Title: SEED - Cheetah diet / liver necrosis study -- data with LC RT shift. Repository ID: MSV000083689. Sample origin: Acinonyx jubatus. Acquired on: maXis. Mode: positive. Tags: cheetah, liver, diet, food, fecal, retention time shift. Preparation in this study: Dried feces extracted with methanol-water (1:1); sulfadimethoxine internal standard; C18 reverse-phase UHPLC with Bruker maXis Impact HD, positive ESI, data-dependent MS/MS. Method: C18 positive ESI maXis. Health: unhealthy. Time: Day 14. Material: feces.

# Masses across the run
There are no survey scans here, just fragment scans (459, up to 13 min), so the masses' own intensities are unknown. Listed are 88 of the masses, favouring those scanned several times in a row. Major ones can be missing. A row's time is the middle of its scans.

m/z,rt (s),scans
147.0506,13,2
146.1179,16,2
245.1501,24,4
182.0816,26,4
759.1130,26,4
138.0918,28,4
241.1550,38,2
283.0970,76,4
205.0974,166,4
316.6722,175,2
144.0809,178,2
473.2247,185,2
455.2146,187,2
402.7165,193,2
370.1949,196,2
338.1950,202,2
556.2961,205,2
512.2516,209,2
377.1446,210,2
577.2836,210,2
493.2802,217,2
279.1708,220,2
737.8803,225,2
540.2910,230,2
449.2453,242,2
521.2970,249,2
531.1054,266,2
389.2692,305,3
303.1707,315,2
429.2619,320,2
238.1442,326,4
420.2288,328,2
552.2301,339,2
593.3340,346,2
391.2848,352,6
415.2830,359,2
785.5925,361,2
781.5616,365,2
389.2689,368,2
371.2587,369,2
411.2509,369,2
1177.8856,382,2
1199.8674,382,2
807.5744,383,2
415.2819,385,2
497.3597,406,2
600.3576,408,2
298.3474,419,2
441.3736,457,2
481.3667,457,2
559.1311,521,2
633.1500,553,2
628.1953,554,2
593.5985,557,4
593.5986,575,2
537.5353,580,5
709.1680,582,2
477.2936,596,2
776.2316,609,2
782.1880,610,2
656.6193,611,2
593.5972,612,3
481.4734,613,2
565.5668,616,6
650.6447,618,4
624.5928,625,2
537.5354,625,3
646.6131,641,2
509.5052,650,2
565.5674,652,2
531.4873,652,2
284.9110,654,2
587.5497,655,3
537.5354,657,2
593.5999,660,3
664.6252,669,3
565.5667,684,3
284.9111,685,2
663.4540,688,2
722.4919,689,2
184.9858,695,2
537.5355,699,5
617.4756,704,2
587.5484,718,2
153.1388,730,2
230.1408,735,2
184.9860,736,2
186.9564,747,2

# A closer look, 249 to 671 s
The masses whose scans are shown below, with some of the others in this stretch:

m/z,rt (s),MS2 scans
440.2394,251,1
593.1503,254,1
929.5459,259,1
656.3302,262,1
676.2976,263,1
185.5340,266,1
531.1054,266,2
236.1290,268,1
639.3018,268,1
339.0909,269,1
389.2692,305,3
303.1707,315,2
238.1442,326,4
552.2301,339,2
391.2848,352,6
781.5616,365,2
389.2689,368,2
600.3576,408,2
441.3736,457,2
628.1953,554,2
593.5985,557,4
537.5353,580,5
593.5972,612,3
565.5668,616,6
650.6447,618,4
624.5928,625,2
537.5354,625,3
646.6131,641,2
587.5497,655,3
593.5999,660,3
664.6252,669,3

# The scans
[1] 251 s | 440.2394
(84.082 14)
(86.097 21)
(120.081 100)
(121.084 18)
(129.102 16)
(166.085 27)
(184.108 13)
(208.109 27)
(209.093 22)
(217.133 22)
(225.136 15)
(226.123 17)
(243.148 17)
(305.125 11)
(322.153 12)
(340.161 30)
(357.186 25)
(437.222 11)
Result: Ion formula probably C21H34N3O7+. Another ion of the same compound would help confirm this.
Assigned peaks: 86.097 C5H12N+ | 120.081 C8H10N+ | 129.102 C6H13N2O+ | 184.108 C8H14N3O2+ | 208.109 C10H14N3O2+ | 209.093 C10H13N2O3+ | 226.123 C15H16NO+ | 322.153 C16H22N2O5+•

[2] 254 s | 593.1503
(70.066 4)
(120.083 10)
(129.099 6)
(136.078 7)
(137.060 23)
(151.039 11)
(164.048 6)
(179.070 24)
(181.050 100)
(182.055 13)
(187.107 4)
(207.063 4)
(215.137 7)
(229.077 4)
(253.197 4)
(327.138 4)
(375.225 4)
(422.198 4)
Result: Ion formula probably C27H29O15+. Another ion of the same compound would help confirm this.
Assigned peaks: 137.060 C8H9O2+ | 151.039 C8H7O3+ | 179.070 C10H11O3+ | 181.050 C9H9O4+

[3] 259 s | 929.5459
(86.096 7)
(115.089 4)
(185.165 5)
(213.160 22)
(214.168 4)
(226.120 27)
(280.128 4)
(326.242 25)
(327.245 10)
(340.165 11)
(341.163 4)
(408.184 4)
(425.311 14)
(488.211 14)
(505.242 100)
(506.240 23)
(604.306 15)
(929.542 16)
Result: Likely formula C45H72N10O11 ([M+H]+, ion C45H73N10O11+).
Assigned peaks: 86.096 C5H12N+ | 185.165 C10H21N2O+ | 213.160 C11H21N2O2+ | 214.168 C9H20N5O+ | 226.120 C10H16N3O3+ | 280.128 C9H14N9O2+ | 604.306 C23H42N9O10+ | 929.542 C45H73N10O11+ (precursor)

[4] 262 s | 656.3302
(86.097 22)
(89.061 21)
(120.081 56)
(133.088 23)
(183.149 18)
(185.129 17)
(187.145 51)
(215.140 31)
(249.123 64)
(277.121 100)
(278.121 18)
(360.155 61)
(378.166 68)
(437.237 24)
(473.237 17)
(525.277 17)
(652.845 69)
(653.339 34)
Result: Ion formula probably C33H46N5O9+.
Assigned peaks: 86.097 C5H12N+ | 120.081 C8H10N+ | 183.149 C10H19N2O+ | 185.129 C9H17N2O2+ | 187.145 C9H19N2O2+ | 215.140 C10H19N2O3+ | 249.123 C11H15N5O2+• | 277.121 C17H15N3O+• | 360.155 C15H24N2O8+• | 378.166 C18H24N3O6+ | 473.237 C21H35N3O9+•
Chance of each structure for C33H45N5O9 [M+H]+: CCC(C)C(NC(=O)C(CCO)NC(=O)C(Cc1ccccc1)NC(=O)CCC(N)C(=O)O)C(=O)NC(Cc1ccccc1)C(=O)O (in silico): 9% | CC(C)CC(NC(=O)C(NC(=O)C(Cc1ccccc1)NC(=O)CCC(N)C(=O)O)C(C)O)C(=O)NC(Cc1ccccc1)C(=O)O (in silico): 3% | none of these: 88%

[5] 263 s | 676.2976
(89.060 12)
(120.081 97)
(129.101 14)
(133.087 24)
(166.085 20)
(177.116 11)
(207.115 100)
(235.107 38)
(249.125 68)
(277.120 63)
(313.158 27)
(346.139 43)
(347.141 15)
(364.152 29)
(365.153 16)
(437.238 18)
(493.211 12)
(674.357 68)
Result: Ion formula probably C35H42N5O9+. This scan alone may not settle the call.
Assigned peaks: 120.081 C8H10N+ | 177.116 C11H15NO+• | 235.107 C12H15N2O3+ | 249.125 C13H17N2O3+ | 277.120 C14H17N2O4+ | 346.139 C14H22N2O8+• | 364.152 C17H22N3O6+

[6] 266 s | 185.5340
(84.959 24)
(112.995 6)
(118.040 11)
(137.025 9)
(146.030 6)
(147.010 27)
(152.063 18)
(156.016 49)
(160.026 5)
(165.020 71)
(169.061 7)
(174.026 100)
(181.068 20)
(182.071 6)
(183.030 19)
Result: Unassigned.

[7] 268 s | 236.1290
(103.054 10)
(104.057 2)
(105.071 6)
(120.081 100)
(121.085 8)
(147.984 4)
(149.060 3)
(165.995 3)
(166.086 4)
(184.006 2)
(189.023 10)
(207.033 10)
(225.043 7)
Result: Reads as calcium adduct ion (CaC8H21N4Na+). This scan alone may not settle the call.

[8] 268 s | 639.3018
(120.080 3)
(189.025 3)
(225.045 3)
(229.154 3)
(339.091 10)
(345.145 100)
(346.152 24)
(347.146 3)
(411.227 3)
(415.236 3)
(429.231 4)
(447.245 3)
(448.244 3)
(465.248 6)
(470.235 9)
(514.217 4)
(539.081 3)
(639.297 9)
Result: Likely formula C33H42N4O9 ([M+H]+, ion C33H43N4O9+). Likely class: Tetrapyrroles and derivatives. This scan alone may not settle the call.
Assigned peaks: 339.091 C22H13NO3+• | 345.145 C18H21N2O5+ | 346.152 C18H22N2O5+• | 470.235 C30H32NO4+ | 639.297 C33H43N4O9+ (precursor)

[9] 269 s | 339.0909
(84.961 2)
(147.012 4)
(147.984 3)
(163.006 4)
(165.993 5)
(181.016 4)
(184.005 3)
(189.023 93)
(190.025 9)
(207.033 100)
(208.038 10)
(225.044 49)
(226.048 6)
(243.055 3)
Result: Likely siloxane background ion.

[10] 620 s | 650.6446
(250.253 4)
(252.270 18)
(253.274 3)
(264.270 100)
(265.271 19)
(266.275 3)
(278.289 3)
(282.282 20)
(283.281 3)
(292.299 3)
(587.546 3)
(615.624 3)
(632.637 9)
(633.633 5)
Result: Tentative formulas, best first: C42H84NO3+, score 0.90. The first would be C42H83NO3 as [M+H]+. If C42H84NO3+: fragment formulas: 632.637 C42H82NO2+, 264.270 C18H34N+, 252.270 C17H34N+. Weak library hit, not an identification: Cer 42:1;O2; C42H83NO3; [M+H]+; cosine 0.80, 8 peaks.

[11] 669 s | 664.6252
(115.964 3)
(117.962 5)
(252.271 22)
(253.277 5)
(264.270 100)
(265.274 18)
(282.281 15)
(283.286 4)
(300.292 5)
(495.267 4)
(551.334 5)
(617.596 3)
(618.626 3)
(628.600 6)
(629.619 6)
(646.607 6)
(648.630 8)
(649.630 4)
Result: Tentative formulas, best first: C42H82NO4+, score 0.21.

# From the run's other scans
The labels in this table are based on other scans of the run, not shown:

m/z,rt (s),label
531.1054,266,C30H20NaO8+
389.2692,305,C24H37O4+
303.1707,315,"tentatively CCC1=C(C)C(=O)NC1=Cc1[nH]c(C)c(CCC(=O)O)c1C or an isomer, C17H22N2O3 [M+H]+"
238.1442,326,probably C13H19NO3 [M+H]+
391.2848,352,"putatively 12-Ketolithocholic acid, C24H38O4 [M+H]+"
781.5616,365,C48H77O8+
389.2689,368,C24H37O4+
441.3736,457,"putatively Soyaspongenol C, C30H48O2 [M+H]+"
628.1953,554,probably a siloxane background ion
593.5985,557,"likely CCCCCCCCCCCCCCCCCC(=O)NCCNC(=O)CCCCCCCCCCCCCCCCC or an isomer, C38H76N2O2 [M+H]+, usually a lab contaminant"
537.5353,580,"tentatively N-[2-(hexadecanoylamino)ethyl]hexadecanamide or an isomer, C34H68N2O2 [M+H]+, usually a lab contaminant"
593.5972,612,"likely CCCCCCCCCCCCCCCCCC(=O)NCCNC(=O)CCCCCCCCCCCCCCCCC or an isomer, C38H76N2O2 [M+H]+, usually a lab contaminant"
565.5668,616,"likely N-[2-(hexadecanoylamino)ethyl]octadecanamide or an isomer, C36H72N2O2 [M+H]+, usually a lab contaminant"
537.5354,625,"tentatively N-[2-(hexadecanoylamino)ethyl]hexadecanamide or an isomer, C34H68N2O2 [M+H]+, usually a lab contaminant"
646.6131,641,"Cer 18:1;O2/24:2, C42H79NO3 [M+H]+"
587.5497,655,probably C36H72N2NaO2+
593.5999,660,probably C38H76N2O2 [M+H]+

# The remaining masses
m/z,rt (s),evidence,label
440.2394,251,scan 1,tentatively C21H34N3O7+
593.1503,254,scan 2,tentatively C27H29O15+
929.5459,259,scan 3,probably C45H72N10O11 [M+H]+
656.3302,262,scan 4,tentatively C33H46N5O9+
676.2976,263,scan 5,tentatively C35H42N5O9+
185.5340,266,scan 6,not assigned
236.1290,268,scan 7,probably a calcium adduct ion
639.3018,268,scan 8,probably C33H42N4O9 [M+H]+
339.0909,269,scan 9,probably a siloxane background ion
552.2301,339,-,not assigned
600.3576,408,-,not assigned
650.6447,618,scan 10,not assigned
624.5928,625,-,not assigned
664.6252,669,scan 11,not assigned